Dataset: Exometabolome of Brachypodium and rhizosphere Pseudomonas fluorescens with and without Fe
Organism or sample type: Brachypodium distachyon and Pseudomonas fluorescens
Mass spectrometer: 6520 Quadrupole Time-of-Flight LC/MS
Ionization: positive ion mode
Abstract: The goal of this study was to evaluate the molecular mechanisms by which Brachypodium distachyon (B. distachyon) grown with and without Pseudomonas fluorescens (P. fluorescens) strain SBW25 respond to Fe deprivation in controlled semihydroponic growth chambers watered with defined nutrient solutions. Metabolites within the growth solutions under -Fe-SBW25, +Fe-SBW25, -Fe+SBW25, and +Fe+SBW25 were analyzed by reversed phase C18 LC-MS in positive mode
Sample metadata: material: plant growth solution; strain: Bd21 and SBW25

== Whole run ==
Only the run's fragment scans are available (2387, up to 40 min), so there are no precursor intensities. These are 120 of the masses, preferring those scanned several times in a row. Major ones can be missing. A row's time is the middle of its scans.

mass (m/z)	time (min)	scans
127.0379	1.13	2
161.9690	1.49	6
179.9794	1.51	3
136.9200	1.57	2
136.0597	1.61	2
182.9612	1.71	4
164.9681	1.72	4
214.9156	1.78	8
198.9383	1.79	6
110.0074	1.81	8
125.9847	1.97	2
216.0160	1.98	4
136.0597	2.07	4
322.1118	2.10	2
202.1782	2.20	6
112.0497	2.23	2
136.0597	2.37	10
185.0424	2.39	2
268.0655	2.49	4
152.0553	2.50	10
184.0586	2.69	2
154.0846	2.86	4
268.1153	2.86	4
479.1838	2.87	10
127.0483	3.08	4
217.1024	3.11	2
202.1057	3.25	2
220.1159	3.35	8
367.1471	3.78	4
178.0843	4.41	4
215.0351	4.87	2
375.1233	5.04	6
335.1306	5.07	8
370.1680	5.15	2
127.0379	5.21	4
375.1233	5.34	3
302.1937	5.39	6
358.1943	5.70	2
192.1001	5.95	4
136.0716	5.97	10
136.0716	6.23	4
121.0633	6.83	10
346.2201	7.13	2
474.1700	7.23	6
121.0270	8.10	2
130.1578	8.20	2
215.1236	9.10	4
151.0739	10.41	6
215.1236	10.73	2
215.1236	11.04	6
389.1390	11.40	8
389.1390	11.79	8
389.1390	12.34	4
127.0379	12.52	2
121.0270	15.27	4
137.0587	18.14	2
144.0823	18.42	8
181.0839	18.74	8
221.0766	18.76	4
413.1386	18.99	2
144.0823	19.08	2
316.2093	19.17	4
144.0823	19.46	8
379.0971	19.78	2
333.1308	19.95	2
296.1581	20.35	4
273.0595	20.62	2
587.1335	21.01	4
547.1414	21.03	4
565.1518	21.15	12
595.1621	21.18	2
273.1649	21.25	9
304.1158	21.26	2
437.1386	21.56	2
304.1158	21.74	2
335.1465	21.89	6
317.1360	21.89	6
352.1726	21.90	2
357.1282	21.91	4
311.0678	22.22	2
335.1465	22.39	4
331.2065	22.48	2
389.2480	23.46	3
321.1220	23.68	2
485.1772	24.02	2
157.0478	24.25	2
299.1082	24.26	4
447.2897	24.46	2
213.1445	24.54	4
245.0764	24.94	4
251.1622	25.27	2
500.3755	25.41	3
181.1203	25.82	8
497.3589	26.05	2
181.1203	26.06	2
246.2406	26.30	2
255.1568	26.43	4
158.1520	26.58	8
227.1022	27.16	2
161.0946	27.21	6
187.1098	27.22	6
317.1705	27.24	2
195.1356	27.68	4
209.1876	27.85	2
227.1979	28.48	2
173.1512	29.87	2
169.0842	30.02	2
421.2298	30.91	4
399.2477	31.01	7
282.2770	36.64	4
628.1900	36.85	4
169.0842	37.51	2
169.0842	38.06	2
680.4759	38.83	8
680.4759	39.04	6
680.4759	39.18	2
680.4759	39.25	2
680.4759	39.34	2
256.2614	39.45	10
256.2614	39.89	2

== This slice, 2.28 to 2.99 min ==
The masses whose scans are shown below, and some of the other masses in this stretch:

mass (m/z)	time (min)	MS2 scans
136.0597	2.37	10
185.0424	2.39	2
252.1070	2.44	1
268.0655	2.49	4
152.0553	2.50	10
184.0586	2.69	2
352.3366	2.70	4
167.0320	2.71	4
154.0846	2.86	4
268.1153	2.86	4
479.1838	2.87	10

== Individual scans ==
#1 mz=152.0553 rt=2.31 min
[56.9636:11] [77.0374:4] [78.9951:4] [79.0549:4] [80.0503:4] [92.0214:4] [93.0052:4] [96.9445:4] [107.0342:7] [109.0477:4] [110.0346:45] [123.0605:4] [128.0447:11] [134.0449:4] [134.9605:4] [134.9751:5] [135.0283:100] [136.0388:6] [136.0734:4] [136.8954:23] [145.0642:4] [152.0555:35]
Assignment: Composition C5H6N5O+; not identified further. Confidence 1.00. Class: Imidazopyrimidines.
Assigned peaks:
107.0342: C4H3N4+ (loss of CH3NO)
110.0346: C4H4N3O+ (loss of CH2N2)
134.0449: C5H4N5+ (loss of H2O)
135.0283: C5H3N4O+ (loss of NH3)
152.0555: C5H6N5O+ precursor

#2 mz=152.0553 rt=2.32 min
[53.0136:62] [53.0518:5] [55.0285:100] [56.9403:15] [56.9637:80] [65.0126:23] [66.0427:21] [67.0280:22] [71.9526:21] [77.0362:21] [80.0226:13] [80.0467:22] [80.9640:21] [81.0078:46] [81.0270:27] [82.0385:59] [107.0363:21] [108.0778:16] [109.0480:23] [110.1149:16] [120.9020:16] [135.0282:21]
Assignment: Composition C5H6N5O+; not identified further. Confidence 1.00.
Assigned peaks:
53.0136: C2HN2+ (loss of C3H5N3O)
55.0285: C2H3N2+ (loss of C3H3N3O)
65.0126: C3HN2+ (loss of C2H5N3O)
67.0280: C3H3N2+ (loss of C2H3N3O)
80.0226: C3H2N3+ (loss of C2H4N2O)
81.0078: C3HN2O+ (loss of C2H5N3)
82.0385: C3H4N3+ (loss of C2H2N2O)
135.0282: C5H3N4O+ (loss of NH3)

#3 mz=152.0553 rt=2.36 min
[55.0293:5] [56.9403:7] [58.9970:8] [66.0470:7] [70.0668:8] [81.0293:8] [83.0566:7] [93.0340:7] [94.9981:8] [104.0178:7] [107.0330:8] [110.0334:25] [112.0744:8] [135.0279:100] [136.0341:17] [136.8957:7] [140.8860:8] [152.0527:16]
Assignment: Composition C5H6N5O+; not identified further. This scan alone may not settle the call.

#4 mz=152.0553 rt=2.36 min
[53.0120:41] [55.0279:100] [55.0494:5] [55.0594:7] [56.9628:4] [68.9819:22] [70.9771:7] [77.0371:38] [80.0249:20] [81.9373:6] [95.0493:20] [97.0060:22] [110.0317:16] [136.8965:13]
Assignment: Composition C5H6N5O+; not identified further.

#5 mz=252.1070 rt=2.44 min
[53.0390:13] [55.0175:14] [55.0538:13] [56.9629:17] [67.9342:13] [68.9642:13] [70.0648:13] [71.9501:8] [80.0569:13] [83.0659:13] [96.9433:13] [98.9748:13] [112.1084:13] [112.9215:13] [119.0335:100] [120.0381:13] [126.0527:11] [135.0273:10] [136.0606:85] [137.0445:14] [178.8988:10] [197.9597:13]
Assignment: C10H14N5O3+; most likely C10H13N5O3 as [M+H]+. No structure assigned. Confidence 0.90.
Assigned peaks:
53.0390: C4H5+ (loss of C6H9N5O3)
55.0175: C3H3O+ (loss of C7H11N5O2)
55.0538: C4H7+ (loss of C6H7N5O3)
70.0648: C4H8N+ (loss of C6H6N4O3)
119.0335: C5H3N4+ (loss of C5H11NO3)
126.0527: C4H6N4O+•
136.0606: C5H6N5+ (loss of C5H8O3)
137.0445: C5H5N4O+ (loss of C5H9NO2)
Possible structures for C10H13N5O3 [M+H]+ (probability):
cordycepin, Nc1ncnc2c1ncn2C1OC(CO)CC1O 0.09
Oxetanocin A, Nc1ncnc2c1ncn2C1OC(CO)C1CO 0.07
something else 0.84

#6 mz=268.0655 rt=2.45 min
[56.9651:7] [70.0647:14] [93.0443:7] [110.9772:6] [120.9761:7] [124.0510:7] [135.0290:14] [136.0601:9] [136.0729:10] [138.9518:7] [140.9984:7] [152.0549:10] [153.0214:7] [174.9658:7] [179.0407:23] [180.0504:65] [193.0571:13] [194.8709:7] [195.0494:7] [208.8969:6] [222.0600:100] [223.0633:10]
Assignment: Best ion formula, uncertain: C9H10N5O5+. Confidence 0.54.
Assigned peaks:
93.0443: C5H5N2+ (loss of C4H5N3O5)
135.0290: C5H3N4O+ (loss of C4H7NO4)
136.0729: C6H8N4+•
180.0504: C6H6N5O2+ (loss of C3H4O3)
193.0571: C7H7N5O2+•
195.0494: C7H7N4O3+ (loss of C2H3NO2)
222.0600: C8H8N5O3+ (loss of CH2O2)
Possible structures for C9H9N5O5 [M+H]+ (probability):
2-amino-4-oxo-6-(1',2'-dioxoprolyl)-7,8-dihydroxypteridine, CC(=O)C(=O)C1=Nc2c(nc(N)[nH]c2=O)N(O)C1O 0.29
Nc1nc2nc(CC(O)C(=O)O)c(=O)[nH]c2c(=O)[nH]1 0.10
NC(CNc1ccc([N+](=O)[O-])c2nonc12)C(=O)O 0.04
something else 0.57

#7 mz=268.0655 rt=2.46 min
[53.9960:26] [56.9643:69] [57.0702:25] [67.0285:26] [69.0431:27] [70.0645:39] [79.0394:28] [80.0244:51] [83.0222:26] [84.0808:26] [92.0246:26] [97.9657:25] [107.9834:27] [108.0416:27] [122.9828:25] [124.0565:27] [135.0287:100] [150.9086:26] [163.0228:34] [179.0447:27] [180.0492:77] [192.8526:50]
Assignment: Best ion formula, uncertain: C9H10N5O5+. Confidence 0.57.
Assigned peaks:
53.9960: C2NO+
67.0285: C3H3N2+
69.0431: C3H5N2+ (loss of C6H5N3O5)
80.0244: C3H2N3+ (loss of C6H8N2O5)
92.0246: C6H4O+•
179.0447: C8H7N2O3+ (loss of CH3N3O2)
180.0492: C6H6N5O2+ (loss of C3H4O3)
Possible structures for C9H9N5O5 [M+H]+ (probability):
O=CNc1nc2c(ncn2COCC(=O)O)c(=O)[nH]1 (in silico) 0.11
something else 0.89

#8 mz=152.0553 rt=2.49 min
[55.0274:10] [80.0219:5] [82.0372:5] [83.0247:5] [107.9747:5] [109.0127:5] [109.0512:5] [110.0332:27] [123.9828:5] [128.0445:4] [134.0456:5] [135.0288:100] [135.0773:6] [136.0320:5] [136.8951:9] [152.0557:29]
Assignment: Composition C5H6N5O+; not identified further. This scan alone may not settle the call. Confidence 0.98.
Assigned peaks:
110.0332: C4H4N3O+ (loss of CH2N2)
134.0456: C5H4N5+ (loss of H2O)
135.0288: C5H3N4O+ (loss of NH3)
152.0557: C5H6N5O+ precursor

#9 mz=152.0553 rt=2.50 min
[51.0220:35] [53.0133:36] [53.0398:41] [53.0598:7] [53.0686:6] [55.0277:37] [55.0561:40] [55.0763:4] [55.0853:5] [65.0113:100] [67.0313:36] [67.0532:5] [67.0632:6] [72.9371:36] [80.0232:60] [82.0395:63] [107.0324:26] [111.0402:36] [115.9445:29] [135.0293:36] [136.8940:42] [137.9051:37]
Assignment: Composition C5H6N5O+; not identified further. Much of the strong signal is not assigned to this ion.

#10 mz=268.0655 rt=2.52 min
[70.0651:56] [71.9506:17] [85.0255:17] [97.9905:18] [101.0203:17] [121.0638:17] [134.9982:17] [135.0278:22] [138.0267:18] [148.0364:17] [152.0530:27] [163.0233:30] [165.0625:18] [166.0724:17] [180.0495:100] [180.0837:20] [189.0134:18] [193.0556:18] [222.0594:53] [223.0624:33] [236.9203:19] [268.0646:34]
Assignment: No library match. No formula scored well. Neutral losses: CH2O2 to 222.0594. Fragments with one fitting formula: 70.0651 C4H8N+. Often a marker: 70.0651 (proline immonium); isomers are possible.

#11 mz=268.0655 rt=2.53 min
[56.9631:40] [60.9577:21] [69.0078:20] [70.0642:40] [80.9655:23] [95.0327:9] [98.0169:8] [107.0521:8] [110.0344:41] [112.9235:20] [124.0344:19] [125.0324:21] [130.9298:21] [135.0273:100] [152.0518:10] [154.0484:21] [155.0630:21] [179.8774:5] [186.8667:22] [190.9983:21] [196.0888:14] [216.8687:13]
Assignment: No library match. No formula scored well. Fragments with one fitting formula: 69.0078 C2HN2O+.

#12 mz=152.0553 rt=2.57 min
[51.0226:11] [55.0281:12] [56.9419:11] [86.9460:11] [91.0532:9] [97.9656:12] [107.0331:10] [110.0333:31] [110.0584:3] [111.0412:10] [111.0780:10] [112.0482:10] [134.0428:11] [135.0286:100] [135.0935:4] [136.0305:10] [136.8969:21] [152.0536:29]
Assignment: Composition C5H6N5O+; not identified further. Confidence 1.00. Class: Imidazopyrimidines.
Assigned peaks:
55.0281: C2H3N2+ (loss of C3H3N3O)
110.0333: C4H4N3O+ (loss of CH2N2)
111.0412: C4H5N3O+•
135.0286: C5H3N4O+ (loss of NH3)
152.0536: C5H6N5O+ precursor

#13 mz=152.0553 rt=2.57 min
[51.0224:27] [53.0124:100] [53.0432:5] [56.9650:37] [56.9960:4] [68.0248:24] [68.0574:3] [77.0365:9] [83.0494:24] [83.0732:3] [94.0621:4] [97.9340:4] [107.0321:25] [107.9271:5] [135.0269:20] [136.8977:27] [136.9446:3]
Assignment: Composition C5H6N5O+; not identified further. Confidence 0.98.
Assigned peaks:
53.0124: C2HN2+ (loss of C3H5N3O)

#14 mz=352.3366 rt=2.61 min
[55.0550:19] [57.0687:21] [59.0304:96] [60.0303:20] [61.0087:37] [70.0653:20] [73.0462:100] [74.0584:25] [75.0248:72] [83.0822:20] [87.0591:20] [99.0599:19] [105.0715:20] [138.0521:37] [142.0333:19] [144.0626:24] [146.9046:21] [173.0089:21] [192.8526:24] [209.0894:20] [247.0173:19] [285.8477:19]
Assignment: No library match. No formula scored well. Fragments with one fitting formula: 74.0584 C3H8NO+, 70.0653 C4H8N+, 57.0687 C4H9+. Often a marker: 70.0653 (proline immonium); isomers are possible.

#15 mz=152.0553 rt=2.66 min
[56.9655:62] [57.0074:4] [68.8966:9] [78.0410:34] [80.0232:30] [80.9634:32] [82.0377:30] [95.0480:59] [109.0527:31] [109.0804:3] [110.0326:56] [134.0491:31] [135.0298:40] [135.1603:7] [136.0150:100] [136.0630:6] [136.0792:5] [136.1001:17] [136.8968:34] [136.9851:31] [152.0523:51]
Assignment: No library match. No formula scored well. Neutral losses: NH3 to 135.0298. Fragments with one fitting formula: 80.0232 C3H2N3+.

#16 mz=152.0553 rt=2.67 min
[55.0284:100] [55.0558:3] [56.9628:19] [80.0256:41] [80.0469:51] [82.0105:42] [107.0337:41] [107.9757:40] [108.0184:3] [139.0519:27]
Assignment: Composition C5H6N5O+; not identified further.

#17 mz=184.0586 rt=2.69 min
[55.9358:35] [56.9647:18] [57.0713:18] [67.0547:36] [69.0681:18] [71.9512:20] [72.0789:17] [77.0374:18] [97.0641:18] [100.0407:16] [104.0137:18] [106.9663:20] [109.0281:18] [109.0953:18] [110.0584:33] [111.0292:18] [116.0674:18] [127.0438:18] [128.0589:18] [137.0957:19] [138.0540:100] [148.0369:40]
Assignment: C8H10NO4+; most likely C8H9NO4 as [M+H]+. No structure assigned.

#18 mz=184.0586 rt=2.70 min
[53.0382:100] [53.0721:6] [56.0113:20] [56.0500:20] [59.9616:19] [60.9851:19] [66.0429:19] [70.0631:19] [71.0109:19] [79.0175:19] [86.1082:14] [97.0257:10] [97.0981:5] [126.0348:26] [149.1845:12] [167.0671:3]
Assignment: Best ion formula, uncertain: C8H10NO4+. This scan alone may not settle the call. Much of the strong signal is not assigned to this ion.

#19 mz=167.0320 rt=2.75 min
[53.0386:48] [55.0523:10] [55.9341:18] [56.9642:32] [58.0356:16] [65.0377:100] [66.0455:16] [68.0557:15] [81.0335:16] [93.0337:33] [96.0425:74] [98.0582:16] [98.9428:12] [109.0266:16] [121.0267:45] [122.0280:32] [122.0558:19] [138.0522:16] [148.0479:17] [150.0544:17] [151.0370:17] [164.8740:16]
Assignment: Elutes with scan 17, and together they fit one molecule, C8H9NO4, as [M+H]+ there and [M+H-NH3]+ here. That would make the ion C8H7O4+.

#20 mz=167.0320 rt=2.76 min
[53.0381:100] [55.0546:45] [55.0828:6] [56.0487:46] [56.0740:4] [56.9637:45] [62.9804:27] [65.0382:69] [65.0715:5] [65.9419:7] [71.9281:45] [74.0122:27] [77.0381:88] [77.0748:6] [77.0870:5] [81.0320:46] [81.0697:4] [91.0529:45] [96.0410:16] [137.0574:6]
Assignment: Elutes with scan 17, and together they fit one molecule, C8H9NO4, as [M+H]+ there and [M+H-NH3]+ here. That would make the ion C8H7O4+.
Assigned peaks:
53.0381: C4H5+ (loss of C4H2O4)
65.0382: C5H5+ (loss of C3H2O4)
77.0381: C6H5+ (loss of C2H2O4)
81.0320: C5H5O+ (loss of C3H2O3)

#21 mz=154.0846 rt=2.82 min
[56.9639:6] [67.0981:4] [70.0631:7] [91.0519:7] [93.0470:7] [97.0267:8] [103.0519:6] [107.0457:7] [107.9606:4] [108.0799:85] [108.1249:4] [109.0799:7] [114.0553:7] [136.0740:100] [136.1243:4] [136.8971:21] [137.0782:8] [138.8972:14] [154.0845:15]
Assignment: Best ion formula, uncertain: C8H12NO2+. Confidence 0.79.
Assigned peaks:
97.0267: C5H5O2+ (loss of C3H7N)
108.0799: C7H10N+ (loss of CH2O2)
136.0740: C8H10NO+ (loss of H2O)
154.0845: C8H12NO2+ precursor

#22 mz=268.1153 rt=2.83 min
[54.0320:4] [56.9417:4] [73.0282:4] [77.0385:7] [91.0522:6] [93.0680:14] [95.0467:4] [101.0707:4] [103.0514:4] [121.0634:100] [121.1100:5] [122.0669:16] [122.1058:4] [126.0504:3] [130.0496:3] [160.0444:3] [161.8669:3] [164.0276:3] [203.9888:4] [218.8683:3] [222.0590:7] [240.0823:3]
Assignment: Composition C13H18NO5+; not identified further. Confidence 0.94.
Assigned peaks:
77.0385: C6H5+ (loss of C7H13NO5)
121.0634: C8H9O+ (loss of C5H9NO4)

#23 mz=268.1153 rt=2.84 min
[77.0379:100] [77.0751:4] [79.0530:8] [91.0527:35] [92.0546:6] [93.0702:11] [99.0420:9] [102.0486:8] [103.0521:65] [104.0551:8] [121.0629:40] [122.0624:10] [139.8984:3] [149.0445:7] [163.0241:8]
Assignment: Composition C13H18NO5+; not identified further. Confidence 0.95.
Assigned peaks:
77.0379: C6H5+ (loss of C7H13NO5)
79.0530: C6H7+ (loss of C7H11NO5)
91.0527: C7H7+ (loss of C6H11NO5)
93.0702: C7H9+ (loss of C6H9NO5)
121.0629: C8H9O+ (loss of C5H9NO4)

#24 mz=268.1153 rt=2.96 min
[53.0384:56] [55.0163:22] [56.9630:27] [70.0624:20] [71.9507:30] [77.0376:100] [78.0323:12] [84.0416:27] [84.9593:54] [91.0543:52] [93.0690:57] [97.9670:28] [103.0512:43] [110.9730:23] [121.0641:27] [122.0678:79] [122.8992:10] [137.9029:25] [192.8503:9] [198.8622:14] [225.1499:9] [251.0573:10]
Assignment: C13H18NO5+; most likely C13H17NO5 as [M+H]+. No structure assigned. Much of the strong signal is not assigned to this ion.

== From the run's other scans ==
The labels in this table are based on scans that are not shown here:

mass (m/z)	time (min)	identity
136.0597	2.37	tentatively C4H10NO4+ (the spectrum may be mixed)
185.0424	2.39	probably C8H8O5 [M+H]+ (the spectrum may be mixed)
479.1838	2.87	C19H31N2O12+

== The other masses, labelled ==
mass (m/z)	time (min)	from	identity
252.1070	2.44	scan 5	probably C10H13N5O3 [M+H]+
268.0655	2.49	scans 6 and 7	tentatively C9H10N5O5+
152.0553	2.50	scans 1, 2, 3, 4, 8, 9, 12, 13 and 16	C5H6N5O+
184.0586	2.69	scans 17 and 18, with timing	probably [M+NH4]+ of the molecule that gives 167.0320 (C8H6O4)
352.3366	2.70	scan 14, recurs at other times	unassigned (perhaps background, or a peak's tail)
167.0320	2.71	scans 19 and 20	probably C8H6O4 [M+H]+ (the spectrum may be mixed)
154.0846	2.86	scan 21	tentatively C8H12NO2+
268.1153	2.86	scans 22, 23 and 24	probably C13H17NO5 [M+H]+ (the spectrum may be mixed)

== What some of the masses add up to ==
- At 2.71 min, 2 masses probably come from one molecule, C8H6O4: 167.0320 [M+H]+ and 184.0586 [M+NH4]+.